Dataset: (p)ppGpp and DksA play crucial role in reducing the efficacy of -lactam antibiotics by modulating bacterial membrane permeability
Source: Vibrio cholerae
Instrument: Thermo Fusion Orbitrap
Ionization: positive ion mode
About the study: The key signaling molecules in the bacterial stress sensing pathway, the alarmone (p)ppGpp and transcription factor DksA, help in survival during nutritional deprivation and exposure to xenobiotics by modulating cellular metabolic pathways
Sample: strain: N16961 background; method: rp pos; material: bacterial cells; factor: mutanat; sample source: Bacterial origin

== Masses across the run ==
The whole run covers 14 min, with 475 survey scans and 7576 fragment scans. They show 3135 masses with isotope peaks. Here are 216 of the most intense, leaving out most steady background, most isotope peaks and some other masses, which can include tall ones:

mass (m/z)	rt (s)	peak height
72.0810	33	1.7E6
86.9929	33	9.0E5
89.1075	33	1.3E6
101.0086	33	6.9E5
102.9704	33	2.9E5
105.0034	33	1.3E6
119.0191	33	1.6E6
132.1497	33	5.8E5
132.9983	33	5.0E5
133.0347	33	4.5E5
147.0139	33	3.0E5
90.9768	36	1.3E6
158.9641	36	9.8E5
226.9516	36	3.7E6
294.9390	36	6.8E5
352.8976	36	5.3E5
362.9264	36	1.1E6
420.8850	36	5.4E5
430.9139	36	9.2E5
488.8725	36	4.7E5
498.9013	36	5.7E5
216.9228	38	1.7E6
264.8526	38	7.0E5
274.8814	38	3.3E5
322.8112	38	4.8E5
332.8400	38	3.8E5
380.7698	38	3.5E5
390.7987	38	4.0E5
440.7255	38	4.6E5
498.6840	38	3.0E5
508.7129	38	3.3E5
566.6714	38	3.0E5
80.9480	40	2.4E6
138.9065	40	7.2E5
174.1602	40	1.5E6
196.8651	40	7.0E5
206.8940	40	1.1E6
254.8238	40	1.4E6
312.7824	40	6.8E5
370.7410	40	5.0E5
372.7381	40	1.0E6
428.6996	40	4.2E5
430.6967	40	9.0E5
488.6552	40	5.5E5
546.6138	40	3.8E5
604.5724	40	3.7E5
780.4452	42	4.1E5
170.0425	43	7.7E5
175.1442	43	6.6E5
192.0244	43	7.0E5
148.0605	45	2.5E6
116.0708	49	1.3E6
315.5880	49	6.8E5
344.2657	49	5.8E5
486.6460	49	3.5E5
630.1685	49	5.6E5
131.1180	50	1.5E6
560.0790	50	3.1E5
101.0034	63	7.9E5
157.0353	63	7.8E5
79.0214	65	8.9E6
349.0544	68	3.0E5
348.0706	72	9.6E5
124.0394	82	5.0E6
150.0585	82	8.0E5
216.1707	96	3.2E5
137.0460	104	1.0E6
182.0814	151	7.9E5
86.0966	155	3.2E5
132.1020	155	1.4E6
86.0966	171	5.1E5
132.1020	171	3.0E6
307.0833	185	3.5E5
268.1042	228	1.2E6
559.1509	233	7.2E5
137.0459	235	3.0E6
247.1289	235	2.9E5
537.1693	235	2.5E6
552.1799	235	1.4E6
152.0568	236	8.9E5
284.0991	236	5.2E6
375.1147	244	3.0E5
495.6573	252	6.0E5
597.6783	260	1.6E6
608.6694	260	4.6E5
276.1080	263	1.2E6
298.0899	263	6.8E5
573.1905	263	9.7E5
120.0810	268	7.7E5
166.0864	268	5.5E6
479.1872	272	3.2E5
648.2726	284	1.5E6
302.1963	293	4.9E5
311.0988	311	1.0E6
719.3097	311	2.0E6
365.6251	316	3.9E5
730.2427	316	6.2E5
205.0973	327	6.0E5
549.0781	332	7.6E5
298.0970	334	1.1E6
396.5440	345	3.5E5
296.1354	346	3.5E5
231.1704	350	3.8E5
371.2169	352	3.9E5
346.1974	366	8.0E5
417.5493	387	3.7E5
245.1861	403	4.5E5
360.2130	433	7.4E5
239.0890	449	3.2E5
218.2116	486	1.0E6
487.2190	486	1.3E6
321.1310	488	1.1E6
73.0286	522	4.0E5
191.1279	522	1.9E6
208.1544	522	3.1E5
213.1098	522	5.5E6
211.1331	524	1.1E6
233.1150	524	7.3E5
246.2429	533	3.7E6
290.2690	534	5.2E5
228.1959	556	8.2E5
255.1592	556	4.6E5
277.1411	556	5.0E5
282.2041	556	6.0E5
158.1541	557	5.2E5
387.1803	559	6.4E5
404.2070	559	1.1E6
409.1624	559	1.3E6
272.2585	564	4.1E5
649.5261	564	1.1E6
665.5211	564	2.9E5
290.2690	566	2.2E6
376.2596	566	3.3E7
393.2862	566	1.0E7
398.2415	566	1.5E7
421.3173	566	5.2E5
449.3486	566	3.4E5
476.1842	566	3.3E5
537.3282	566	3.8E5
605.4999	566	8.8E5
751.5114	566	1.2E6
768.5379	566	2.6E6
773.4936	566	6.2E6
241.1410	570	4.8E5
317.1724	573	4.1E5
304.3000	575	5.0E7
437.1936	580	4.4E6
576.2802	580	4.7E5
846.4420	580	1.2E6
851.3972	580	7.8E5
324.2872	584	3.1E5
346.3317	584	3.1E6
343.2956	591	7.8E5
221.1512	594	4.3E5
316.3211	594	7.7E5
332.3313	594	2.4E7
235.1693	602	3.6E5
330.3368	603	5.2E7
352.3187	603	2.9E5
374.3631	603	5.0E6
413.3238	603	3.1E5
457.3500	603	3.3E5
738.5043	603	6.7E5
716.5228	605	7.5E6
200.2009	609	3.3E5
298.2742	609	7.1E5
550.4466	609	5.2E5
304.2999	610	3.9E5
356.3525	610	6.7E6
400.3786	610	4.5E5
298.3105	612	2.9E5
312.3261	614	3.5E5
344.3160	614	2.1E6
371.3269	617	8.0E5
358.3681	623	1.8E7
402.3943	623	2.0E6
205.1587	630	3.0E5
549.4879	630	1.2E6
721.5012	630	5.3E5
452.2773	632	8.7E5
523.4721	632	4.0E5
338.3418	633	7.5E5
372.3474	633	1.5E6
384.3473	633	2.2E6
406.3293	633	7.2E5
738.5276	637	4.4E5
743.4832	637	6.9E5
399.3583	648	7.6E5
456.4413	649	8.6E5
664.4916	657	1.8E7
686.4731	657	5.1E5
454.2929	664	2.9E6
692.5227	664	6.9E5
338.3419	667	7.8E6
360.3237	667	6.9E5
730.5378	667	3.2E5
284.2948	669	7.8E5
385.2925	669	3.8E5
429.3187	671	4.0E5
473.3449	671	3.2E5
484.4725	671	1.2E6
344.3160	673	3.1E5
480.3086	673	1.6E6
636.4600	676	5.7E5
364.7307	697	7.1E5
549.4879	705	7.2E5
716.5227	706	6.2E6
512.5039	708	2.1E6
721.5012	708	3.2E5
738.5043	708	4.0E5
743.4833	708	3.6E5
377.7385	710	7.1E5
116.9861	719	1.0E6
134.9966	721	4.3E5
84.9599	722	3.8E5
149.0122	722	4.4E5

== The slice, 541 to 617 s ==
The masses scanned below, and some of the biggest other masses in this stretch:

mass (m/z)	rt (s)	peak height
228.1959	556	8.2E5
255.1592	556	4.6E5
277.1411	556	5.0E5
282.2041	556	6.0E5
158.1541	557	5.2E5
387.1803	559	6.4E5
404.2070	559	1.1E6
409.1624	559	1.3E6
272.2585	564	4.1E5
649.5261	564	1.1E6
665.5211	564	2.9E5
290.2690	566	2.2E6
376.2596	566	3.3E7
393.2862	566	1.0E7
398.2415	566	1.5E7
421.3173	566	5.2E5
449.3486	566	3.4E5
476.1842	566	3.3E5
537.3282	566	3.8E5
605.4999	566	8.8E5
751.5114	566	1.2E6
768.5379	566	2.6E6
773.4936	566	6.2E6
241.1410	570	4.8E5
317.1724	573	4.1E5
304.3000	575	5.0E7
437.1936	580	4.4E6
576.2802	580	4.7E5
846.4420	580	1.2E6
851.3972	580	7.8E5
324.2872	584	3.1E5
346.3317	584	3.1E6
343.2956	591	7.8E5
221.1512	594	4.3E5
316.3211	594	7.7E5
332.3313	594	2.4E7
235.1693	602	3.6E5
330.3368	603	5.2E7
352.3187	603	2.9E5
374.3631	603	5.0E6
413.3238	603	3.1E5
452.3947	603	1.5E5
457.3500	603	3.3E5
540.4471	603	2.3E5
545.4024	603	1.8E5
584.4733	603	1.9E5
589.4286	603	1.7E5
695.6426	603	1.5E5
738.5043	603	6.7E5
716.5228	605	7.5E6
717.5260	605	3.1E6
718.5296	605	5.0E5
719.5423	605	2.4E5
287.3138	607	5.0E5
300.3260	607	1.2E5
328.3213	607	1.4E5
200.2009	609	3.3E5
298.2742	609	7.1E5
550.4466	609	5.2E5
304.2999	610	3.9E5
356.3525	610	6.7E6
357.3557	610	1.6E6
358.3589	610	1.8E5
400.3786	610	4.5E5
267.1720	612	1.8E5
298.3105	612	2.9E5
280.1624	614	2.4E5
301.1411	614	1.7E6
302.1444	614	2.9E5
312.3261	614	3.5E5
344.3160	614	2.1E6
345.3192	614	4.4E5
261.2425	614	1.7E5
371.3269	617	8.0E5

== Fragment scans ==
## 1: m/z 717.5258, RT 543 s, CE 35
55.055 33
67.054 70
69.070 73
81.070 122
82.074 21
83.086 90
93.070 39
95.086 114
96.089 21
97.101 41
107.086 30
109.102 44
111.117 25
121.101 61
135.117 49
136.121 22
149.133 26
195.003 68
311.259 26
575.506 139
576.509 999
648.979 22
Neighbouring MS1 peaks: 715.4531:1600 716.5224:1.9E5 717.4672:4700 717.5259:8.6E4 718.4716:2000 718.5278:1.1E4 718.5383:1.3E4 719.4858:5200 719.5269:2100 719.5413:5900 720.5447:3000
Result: Composition C39H75NO8P+; not identified further. What was isolated is the M+1 isotope of that ion.

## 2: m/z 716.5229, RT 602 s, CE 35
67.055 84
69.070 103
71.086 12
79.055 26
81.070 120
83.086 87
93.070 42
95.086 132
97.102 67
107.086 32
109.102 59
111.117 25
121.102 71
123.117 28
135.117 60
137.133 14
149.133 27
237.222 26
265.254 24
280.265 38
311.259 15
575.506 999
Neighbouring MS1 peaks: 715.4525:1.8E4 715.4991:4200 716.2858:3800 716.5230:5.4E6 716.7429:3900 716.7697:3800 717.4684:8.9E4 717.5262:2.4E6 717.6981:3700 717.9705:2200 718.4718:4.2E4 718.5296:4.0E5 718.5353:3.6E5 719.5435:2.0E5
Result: [M+H]+ of PE 34:2, C39H74NO8P (rule-based lipid annotation).
Assigned peaks:
- 67.055: C5H7+
- 69.070: C5H9+
- 81.070: C6H9+
- 83.086: C6H11+
- 93.070: C7H9+
- 95.086: C7H11+
- 97.102: C7H13+
- 109.102: C8H13+
- 121.102: C9H13+
- 135.117: C10H15+
- 575.506: C37H67O4+

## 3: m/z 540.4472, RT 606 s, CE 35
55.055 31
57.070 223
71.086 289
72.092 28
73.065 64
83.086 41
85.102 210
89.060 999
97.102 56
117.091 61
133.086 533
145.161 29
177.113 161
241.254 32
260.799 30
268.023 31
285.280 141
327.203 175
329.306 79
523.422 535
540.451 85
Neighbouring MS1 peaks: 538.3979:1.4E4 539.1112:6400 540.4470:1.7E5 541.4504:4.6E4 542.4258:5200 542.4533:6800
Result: [M+NH4]+ of C28H58O8; a weak lead is CCCCCCCCCCCCCCOCCOCCOCCOCCOCCOCCOCCO or something close to it. Confidence 0.51.
Assigned peaks:
- 57.070: C4H9+
- 71.086: C5H11+
- 73.065: C4H9O+
- 83.086: C6H11+
- 85.102: C6H13+
- 97.102: C7H13+
- 117.091: C6H13O2+
- 285.280: C18H37O2+
- 327.203: C14H31O8+
- 523.422: C28H59O8+ (loss of NH3)
- 540.451: precursor

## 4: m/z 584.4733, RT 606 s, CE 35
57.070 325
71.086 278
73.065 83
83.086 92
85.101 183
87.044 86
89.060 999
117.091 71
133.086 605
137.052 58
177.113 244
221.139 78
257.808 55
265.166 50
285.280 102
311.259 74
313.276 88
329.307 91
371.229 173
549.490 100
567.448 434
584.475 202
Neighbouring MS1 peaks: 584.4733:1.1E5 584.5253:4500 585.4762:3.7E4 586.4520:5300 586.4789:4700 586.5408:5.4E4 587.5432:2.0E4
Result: [M+NH4]+ of C30H62O9; a weak lead is CCCCCCCCCCCCCCOCCOCCOCCOCCOCCOCCOCCOCCO or something close to it. Confidence 0.69.
Assigned peaks:
- 57.070: C4H9+
- 71.086: C5H11+
- 73.065: C4H9O+
- 83.086: C6H11+
- 85.101: C6H13+
- 87.044: C4H7O2+
- 89.060: C4H9O2+
- 117.091: C6H13O2+
- 133.086: C6H13O3+
- 177.113: C8H17O4+
- 221.139: C10H21O5+
- 265.166: C12H25O6+
- 285.280: C18H37O2+
- 311.259: C19H35O3+
- 313.276: C19H37O3+
- 371.229: C16H35O9+
- 567.448: C30H63O9+ (loss of NH3)
- 584.475: precursor

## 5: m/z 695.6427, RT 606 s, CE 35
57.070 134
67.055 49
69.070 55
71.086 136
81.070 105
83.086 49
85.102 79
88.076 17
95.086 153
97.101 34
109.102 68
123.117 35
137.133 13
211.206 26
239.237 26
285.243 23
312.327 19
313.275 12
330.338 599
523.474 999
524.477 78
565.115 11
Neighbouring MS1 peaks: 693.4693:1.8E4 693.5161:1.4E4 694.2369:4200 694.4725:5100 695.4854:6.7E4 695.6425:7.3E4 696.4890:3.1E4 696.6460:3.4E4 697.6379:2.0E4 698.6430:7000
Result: By mass alone: 109.102 C8H13+, 95.086 C7H11+, 85.102 C6H13+, 81.070 C6H9+, 71.086 C5H11+, 69.070 C5H9+, 57.070 C4H9+.

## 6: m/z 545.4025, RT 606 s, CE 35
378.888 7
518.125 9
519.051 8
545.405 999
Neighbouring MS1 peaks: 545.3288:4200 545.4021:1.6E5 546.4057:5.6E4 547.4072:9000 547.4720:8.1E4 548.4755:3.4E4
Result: Elutes with scan 3, and together they fit one molecule, C28H58O8, as [M+NH4]+ there and [M+Na]+ here. The ion is then C28H58NaO8+.

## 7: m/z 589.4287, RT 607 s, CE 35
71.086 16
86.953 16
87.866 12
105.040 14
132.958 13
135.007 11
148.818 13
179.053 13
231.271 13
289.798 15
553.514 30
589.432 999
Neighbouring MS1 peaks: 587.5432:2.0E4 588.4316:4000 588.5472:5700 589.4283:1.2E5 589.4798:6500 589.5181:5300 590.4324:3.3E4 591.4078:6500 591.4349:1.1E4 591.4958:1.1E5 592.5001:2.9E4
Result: Elutes with scan 4, and the two masses fit one molecule, C30H62O9, as [M+NH4]+ there and [M+Na]+ here. So this ion is probably C30H62NaO9+.

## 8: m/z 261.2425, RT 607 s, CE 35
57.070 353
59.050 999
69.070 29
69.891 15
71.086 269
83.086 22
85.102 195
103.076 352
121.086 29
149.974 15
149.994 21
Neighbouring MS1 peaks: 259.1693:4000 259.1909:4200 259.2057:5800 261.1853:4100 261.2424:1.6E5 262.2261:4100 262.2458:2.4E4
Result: C15H33O3+; most likely C15H32O3 as [M+H]+. No structure assigned. Confidence 0.97. Likely class: Organooxygen compounds.
Assigned peaks:
- 57.070: C4H9+
- 59.050: C3H7O+
- 71.086: C5H11+
- 85.102: C6H13+
- 103.076: C5H11O2+
Ranked candidates for C15H32O3 [M+H]+:
- 1-[2-(2-methoxyethoxy)ethoxy]decane, CCCCCCCCCCOCCOCCOC (0.45)
- not listed (0.55)

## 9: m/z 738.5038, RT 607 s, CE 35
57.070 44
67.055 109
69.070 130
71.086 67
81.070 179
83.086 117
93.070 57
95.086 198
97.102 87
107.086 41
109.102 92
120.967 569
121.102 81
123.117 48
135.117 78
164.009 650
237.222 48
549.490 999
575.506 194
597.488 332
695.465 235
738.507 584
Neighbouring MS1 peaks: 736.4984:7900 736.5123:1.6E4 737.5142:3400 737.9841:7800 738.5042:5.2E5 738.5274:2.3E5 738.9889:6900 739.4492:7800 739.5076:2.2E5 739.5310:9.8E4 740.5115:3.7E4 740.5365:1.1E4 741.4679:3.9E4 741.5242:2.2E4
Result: Elutes with scan 2, and together they fit one molecule, C39H74NO8P, as [M+H]+ there and [M+Na]+ here. The ion is then C39H74NNaO8P+.
Assigned peaks:
- 57.070: C4H9+
- 67.055: C5H7+
- 69.070: C5H9+
- 71.086: C5H11+
- 81.070: C6H9+
- 83.086: C6H11+
- 93.070: C7H9+
- 95.086: C7H11+
- 97.102: C7H13+
- 107.086: C8H11+
- 109.102: C8H13+
- 121.102: C9H13+
- 123.117: C9H15+
- 135.117: C10H15+
- 164.009: C2H8NNaO4P+
- 237.222: C16H29O+
- 549.490: C35H65O4+
- 575.506: C37H67O4+
- 597.488: C37H66NaO4+
- 695.465: C37H69NaO8P+ (loss of C2H5N)
- 738.507: precursor

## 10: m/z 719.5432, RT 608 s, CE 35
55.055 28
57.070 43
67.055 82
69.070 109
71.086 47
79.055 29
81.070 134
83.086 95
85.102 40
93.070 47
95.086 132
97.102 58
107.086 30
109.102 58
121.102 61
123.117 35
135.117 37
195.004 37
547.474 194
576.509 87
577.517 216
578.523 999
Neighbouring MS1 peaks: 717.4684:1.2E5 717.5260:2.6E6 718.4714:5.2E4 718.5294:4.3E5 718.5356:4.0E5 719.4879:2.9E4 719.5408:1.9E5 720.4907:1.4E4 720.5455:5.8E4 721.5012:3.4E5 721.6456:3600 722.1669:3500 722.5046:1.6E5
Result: Ion formula probably C39H77NO8P+. What was isolated is the M+1 isotope of that ion. Confidence 0.70.

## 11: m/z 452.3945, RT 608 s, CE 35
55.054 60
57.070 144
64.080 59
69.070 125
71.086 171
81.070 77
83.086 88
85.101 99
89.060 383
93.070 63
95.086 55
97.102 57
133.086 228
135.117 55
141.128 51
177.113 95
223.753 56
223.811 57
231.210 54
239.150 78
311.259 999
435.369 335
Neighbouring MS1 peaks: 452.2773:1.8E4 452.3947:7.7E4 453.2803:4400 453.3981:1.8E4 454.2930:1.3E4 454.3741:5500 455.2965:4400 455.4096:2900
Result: Ion formula probably C24H54NO6+. Confidence 0.83.
Assigned peaks:
- 55.054: C4H7+
- 57.070: C4H9+
- 69.070: C5H9+
- 71.086: C5H11+
- 81.070: C6H9+
- 83.086: C6H11+
- 85.101: C6H13+
- 93.070: C7H9+
- 95.086: C7H11+
- 97.102: C7H13+
- 135.117: C10H15+
- 141.128: C9H17O+
- 239.150: C10H23O6+
- 435.369: C24H51O6+ (loss of NH3)

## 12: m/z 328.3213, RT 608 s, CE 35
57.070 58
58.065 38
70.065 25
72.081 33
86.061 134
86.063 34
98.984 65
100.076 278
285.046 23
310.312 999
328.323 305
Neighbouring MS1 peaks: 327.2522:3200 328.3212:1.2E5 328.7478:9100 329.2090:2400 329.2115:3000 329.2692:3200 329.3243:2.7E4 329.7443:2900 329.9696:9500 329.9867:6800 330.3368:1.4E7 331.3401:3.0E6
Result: C20H42NO2+; most likely C20H41NO2 as [M+H]+. No structure assigned. Confidence 0.86.
Assigned peaks:
- 57.070: C4H9+
- 86.061: C4H8NO+
- 100.076: C5H10NO+
- 310.312: C20H40NO+ (loss of H2O)
- 328.323: precursor

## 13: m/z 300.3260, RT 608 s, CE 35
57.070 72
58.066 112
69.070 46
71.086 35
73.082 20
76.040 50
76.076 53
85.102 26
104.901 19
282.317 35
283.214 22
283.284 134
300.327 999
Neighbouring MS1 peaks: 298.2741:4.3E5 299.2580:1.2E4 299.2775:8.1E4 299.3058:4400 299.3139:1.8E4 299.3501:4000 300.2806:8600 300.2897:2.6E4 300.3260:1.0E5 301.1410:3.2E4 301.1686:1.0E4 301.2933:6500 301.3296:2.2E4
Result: C19H42NO+; most likely C19H41NO as [M+H]+. No structure assigned. Confidence 0.94.
Assigned peaks:
- 57.070: C4H9+
- 58.066: C3H8N+
- 69.070: C5H9+
- 71.086: C5H11+
- 76.076: C3H10NO+
- 85.102: C6H13+
- 282.317: C19H40N+ (loss of H2O)
- 300.327: precursor

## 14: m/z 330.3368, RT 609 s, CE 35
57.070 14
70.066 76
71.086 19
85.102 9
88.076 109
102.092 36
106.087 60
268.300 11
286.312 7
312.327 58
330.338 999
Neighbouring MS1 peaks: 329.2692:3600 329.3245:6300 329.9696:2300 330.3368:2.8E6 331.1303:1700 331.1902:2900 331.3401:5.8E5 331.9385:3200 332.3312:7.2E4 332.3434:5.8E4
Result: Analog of Lauryldiethanolamine (CCCCCCCCCCCCN(CCO)CCO); mass difference +56.0626, +C4H8. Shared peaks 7, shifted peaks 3. Likely C20H43NO2, observed as [M+H]+. Reads as C4H8 more (longer chain). The formula is firmer than the structure.
Assigned peaks:
- 57.070: C4H9+
- 70.066: C4H8N+
- 71.086: C5H11+
- 85.102: C6H13+
- 88.076: C4H10NO+
- 102.092: C5H12NO+
- 106.087: C4H12NO2+
- 268.300: C18H38N+ (loss of C2H6O2)
- 286.312: C18H40NO+ (loss of C2H4O)
- 312.327: C20H42NO+ (loss of H2O)
- 330.338: precursor

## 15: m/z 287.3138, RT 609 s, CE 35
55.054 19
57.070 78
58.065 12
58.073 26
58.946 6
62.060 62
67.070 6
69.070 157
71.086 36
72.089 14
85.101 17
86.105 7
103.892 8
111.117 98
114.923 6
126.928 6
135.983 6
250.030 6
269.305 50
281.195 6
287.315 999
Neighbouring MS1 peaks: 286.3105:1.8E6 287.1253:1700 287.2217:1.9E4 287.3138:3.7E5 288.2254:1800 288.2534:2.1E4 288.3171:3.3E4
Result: Composition C18H40NO+; not identified further. What was isolated is the M+1 isotope of that ion. Confidence 0.96.

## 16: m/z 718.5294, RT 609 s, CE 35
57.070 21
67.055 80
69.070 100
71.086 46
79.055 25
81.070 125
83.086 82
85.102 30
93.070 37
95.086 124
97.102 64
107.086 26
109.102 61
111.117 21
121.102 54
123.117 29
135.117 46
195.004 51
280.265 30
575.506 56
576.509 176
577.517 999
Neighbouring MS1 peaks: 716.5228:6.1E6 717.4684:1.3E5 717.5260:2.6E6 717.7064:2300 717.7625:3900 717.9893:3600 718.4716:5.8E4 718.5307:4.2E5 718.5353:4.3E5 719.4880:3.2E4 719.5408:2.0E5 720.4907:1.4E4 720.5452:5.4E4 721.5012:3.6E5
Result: By mass alone: 121.102 C9H13+, 109.102 C8H13+, 97.102 C7H13+, 95.086 C7H11+, 83.086 C6H11+, 81.070 C6H9+, 69.070 C5H9+, 67.055 C5H7+. The spectrum may be mixed.

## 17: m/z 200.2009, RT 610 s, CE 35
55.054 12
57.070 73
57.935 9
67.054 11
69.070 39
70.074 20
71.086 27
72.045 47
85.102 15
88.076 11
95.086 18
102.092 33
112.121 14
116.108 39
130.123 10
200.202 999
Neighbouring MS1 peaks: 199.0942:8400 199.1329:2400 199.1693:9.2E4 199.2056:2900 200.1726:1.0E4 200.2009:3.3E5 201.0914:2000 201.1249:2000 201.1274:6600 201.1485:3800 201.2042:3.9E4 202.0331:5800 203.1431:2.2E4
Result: Likely N,N-Dimethyldecanamide, CCCCCCCCCC(=O)N(C)C (C12H25NO, [M+H]+). Confidence 0.76.
Assigned peaks:
- 55.054: C4H7+
- 57.070: C4H9+ (*CCCC)
- 67.054: C5H7+
- 69.070: C5H9+
- 71.086: C5H11+ (*CCCCC)
- 72.045: C3H6NO+
- 85.102: C6H13+ (*CCCCCC)
- 88.076: C4H10NO+ (*CC(=O)N(C)C)
- 95.086: C7H11+
- 102.092: C5H12NO+ (*CCC(=O)N(C)C)
- 116.108: C6H14NO+ (*CCCC(=O)N(C)C)
- 130.123: C7H16NO+ (*CCCCC(=O)N(C)C)
- 200.202: precursor
Ranked candidates for C12H25NO [M+H]+:
- N,N-Dimethyldecanamide, CCCCCCCCCC(=O)N(C)C (0.76)
- not listed (0.24)

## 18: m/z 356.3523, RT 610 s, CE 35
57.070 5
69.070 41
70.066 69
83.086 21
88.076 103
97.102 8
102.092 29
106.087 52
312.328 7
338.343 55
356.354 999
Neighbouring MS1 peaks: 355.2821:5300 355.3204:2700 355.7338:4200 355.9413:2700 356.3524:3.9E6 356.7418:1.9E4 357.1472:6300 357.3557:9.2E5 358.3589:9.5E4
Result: Likely n-oleyldiethanolamine, CCCCCCCCC=CCCCCCCCCN(CCO)CCO or a close isomer (C22H45NO2, [M+H]+). Confidence 0.72.
Assigned peaks:
- 57.070: C4H9+
- 69.070: C5H9+
- 70.066: C4H8N+
- 83.086: C6H11+
- 88.076: C4H10NO+
- 97.102: C7H13+
- 102.092: C5H12NO+
- 106.087: C4H12NO2+
- 312.328: C20H42NO+ (loss of C2H4O)
- 338.343: C22H44NO+ (loss of H2O)
- 356.354: precursor

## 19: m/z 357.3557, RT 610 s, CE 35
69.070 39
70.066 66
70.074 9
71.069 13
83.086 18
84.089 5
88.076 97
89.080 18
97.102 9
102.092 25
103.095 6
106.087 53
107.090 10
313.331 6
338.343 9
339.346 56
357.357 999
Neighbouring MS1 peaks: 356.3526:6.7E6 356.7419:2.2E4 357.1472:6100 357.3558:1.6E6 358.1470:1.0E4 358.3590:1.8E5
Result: [M+H]+ of C22H45NO2; a weak lead is n-oleyldiethanolamine, CCCCCCCCC=CCCCCCCCCN(CCO)CCO or something close to it. What was isolated is the M+1 isotope of that ion. Confidence 0.67.

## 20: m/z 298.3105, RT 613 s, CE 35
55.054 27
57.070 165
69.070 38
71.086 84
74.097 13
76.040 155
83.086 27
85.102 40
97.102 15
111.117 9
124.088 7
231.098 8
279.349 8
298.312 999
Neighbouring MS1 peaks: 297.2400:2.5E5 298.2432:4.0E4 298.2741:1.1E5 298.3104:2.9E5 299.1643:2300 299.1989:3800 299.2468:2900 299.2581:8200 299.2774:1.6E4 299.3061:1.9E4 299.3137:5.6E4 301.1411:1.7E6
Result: Composition C19H40NO+; not identified further. Confidence 0.97.
Assigned peaks:
- 55.054: C4H7+
- 57.070: C4H9+
- 69.070: C5H9+
- 71.086: C5H11+
- 74.097: C4H12N+
- 83.086: C6H11+
- 85.102: C6H13+
- 97.102: C7H13+
- 111.117: C8H15+
- 298.312: precursor

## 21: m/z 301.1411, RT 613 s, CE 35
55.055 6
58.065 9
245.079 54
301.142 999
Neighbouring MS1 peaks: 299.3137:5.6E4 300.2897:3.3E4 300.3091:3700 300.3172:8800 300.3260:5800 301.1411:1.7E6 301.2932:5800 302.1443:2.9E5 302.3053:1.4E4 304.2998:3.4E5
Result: Composition C16H22NaO4+; not identified further. A better scan would help confirm this. Confidence 0.98.
Assigned peaks:
- 55.055: C4H7+
- 245.079: C12H14NaO4+ (loss of C4H8)
- 301.142: precursor
Ranked candidates for C16H22O4 [M+Na]+:
- Dibutyl phthalate, CCCCOC(=O)c1ccccc1C(=O)OCCCC (0.44)
- Diisobutyl phthalate, CC(C)COC(=O)c1ccccc1C(=O)OCC(C)C (0.15)
- Butyl isobutyl phthalate, CCCCOC(=O)c1ccccc1C(=O)OCC(C)C (0.03)
- not listed (0.38)

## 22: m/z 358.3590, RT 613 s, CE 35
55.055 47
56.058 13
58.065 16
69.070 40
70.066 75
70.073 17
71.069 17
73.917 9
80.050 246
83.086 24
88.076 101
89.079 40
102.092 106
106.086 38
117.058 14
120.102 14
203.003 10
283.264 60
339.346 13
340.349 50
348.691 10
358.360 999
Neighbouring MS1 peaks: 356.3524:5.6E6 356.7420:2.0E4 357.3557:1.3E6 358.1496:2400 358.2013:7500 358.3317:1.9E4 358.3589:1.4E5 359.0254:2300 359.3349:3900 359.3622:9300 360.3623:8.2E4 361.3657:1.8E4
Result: Ion formula probably C22H46NO2+. What was isolated is the M+2 isotope of that ion. Confidence 0.68.

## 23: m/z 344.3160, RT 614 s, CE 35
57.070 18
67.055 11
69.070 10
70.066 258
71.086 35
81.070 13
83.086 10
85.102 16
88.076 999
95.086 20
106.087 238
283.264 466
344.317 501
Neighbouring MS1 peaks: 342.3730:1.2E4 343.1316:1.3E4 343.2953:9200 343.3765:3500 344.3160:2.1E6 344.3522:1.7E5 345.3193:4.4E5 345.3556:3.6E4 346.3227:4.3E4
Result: [M+H]+ of C20H41NO3; a weak lead is N,N-bis(2-hydroxyethyl)hexadecanamide, CCCCCCCCCCCCCCCC(=O)N(CCO)CCO or something close to it. Confidence 0.65.
Assigned peaks:
- 70.066: C4H8N+
- 88.076: C4H10NO+
- 106.087: C4H12NO2+
- 283.264: C18H35O2+ (loss of C2H7NO)
- 344.317: precursor

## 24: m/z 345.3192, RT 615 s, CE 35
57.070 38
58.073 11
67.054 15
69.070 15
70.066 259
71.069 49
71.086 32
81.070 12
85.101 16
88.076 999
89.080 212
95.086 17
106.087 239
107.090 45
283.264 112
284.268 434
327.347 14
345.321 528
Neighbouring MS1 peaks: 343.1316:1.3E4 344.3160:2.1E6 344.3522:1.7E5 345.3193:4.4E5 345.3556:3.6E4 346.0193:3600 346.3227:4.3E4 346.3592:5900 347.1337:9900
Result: [M+H]+ of C20H41NO3; a weak lead is N,N-bis(2-hydroxyethyl)hexadecanamide, CCCCCCCCCCCCCCCC(=O)N(CCO)CCO or something close to it. Confidence 0.60. Likely class: Fatty Acyls. What was isolated is the M+1 isotope of that ion.

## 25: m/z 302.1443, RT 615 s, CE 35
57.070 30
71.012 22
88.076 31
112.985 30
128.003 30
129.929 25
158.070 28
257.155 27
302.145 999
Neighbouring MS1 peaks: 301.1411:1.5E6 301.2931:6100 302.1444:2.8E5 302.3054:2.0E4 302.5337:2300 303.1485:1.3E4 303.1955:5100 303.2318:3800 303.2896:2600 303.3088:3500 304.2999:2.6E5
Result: Ion formula probably C16H22NaO4+. What was isolated is the M+1 isotope of that ion.

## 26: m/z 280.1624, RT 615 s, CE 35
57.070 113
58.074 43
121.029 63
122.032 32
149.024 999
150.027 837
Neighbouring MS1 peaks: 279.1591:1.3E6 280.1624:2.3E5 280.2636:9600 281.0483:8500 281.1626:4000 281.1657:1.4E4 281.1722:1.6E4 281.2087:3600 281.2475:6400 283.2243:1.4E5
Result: C16H23O4+; most likely C16H22O4 as [M+H]+. No structure assigned. Confidence 0.74. Likely class: Benzene and substituted derivatives. What was isolated is the M+1 isotope of that ion.

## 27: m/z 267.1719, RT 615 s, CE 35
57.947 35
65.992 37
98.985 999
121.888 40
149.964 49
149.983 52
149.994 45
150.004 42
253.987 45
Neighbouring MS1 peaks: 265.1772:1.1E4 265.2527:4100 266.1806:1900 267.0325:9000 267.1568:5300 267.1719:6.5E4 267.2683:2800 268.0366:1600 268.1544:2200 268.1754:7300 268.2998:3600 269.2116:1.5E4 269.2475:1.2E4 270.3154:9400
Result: Composition C12H28O4P+; not identified further. Confidence 1.00. Likely class: Organic phosphoric acids and derivatives.
Assigned peaks:
- 98.985: H4O4P+
Ranked candidates for C12H27O4P [M+H]+:
- Tributyl phosphate, CCCCOP(=O)(OCCCC)OCCCC (0.30)
- Triisobutyl phosphate, CC(C)COP(=O)(OCC(C)C)OCC(C)C (0.05)
- not listed (0.65)

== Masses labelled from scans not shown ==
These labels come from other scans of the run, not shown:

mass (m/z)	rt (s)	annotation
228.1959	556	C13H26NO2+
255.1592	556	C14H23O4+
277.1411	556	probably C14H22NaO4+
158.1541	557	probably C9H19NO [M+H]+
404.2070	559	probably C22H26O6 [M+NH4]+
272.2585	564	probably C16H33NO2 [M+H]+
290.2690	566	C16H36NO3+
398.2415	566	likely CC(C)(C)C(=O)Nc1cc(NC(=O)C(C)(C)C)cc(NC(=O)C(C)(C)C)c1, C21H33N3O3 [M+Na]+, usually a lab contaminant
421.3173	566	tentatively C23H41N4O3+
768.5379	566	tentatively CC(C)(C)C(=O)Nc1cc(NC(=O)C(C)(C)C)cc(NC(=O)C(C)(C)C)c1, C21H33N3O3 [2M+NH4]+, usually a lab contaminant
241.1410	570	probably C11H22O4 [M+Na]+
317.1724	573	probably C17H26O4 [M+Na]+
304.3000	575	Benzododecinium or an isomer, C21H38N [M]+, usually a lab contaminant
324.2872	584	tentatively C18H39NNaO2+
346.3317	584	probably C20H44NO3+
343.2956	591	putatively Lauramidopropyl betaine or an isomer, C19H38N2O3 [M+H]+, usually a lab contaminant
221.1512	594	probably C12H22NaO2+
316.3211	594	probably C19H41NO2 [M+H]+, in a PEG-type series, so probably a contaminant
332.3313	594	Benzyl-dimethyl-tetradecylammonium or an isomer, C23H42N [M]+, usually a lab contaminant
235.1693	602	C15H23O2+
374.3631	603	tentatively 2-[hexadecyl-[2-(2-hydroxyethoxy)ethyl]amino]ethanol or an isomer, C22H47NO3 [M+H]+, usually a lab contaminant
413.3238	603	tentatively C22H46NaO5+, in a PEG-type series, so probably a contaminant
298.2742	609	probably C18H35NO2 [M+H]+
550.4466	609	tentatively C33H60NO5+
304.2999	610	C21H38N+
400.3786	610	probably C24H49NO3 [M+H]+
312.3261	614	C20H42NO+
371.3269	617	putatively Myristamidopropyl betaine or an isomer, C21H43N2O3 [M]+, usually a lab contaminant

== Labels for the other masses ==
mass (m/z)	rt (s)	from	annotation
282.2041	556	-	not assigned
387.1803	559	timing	probably [M+H]+ of the molecule that gives 404.2070 (C22H26O6)
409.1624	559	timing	probably [M+Na]+ of the molecule that gives 404.2070 (C22H26O6)
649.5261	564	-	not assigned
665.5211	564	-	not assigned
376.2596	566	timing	probably [M+H]+ of the molecule that gives 398.2415 (C21H33N3O3), usually a lab contaminant
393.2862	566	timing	probably [M+NH4]+ of the molecule that gives 398.2415 (C21H33N3O3), usually a lab contaminant
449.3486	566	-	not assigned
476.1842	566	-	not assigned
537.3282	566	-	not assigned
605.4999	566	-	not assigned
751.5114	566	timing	probably [2M+H]+ of the molecule that gives 398.2415 (C21H33N3O3), usually a lab contaminant
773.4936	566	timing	probably [2M+Na]+ of the molecule that gives 398.2415 (C21H33N3O3), usually a lab contaminant
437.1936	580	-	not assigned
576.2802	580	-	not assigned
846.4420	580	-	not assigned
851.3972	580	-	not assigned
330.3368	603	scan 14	probably C20H43NO2 [M+H]+
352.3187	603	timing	probably [M+Na]+ of the molecule that gives 330.3368 (C20H43NO2)
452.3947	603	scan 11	tentatively C24H54NO6+, in a PEG-type series, so probably a contaminant
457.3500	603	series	likely an ethoxylated polymer, one of a series with steps of C2H4O
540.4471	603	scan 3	tentatively CCCCCCCCCCCCCCOCCOCCOCCOCCOCCOCCOCCO or an isomer, C28H58O8 [M+NH4]+, usually a lab contaminant
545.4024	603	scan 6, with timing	probably [M+Na]+ of the molecule that gives 540.4471 (tentatively CCCCCCCCCCCCCCOCCOCCOCCOCCOCCOCCOCCO or an isomer), usually a lab contaminant
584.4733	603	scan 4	tentatively CCCCCCCCCCCCCCOCCOCCOCCOCCOCCOCCOCCOCCO or an isomer, C30H62O9 [M+NH4]+, usually a lab contaminant
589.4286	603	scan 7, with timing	probably [M+Na]+ of the molecule that gives 584.4733 (tentatively CCCCCCCCCCCCCCOCCOCCOCCOCCOCCOCCOCCOCCO or an isomer), usually a lab contaminant
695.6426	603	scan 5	not assigned
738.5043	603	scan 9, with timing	probably [M+Na]+ of the molecule that gives 716.5228 (PE 34:2)
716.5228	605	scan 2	PE 34:2, C39H74NO8P [M+H]+
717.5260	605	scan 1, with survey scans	probably an isotope peak of 716.5228
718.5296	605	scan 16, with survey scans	probably an isotope peak of 716.5228
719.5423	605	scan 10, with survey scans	probably an isotope peak of 718.5364
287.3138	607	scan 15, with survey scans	probably an isotope peak of 286.3105
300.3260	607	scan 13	probably C19H41NO [M+H]+
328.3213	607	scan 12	probably C20H41NO2 [M+H]+
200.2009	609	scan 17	likely N,N-Dimethyldecanamide, C12H25NO [M+H]+
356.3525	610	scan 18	likely n-oleyldiethanolamine or an isomer, C22H45NO2 [M+H]+, usually a lab contaminant
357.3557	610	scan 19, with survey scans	probably an isotope peak of 356.3525
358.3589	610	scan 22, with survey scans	probably an isotope peak of 356.3525
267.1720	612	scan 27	C12H28O4P+
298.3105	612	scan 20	C19H40NO+
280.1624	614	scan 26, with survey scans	probably an isotope peak of 279.1591
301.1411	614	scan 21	probably C16H22NaO4+
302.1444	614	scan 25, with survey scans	probably an isotope peak of 301.1411
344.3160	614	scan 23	tentatively N,N-bis(2-hydroxyethyl)hexadecanamide or an isomer, C20H41NO3 [M+H]+, usually a lab contaminant
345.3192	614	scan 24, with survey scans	probably an isotope peak of 344.3160
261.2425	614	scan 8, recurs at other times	probably C15H32O3 [M+H]+ (perhaps background, or a peak's tail)

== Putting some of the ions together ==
- At 559 s, 3 masses probably come from one molecule, C22H26O6: 404.2070 [M+NH4]+, 387.1803 [M+H]+ and 409.1624 [M+Na]+.
- At 566 s, 5 masses probably come from one molecule, likely CC(C)(C)C(=O)Nc1cc(NC(=O)C(C)(C)C)cc(NC(=O)C(C)(C)C)c1 (C21H33N3O3), usually a lab contaminant: 398.2415 [M+Na]+, 376.2596 [M+H]+, 393.2862 [M+NH4]+, 751.5114 [2M+H]+ and 773.4936 [2M+Na]+.
- At 603 s, 2 masses probably come from one molecule, tentatively CCCCCCCCCCCCCCOCCOCCOCCOCCOCCOCCOCCO or an isomer (C28H58O8), usually a lab contaminant: 540.4471 [M+NH4]+ and 545.4024 [M+Na]+.
- At 603 s, 2 masses probably come from one molecule, tentatively CCCCCCCCCCCCCCOCCOCCOCCOCCOCCOCCOCCOCCO or an isomer (C30H62O9), usually a lab contaminant: 584.4733 [M+NH4]+ and 589.4286 [M+Na]+.
- At 603 s, 2 masses probably come from one molecule, C20H43NO2: 330.3368 [M+H]+ and 352.3187 [M+Na]+.
- At 605 s, 2 masses probably come from one molecule, PE 34:2 (C39H74NO8P): 716.5228 [M+H]+ and 738.5043 [M+Na]+.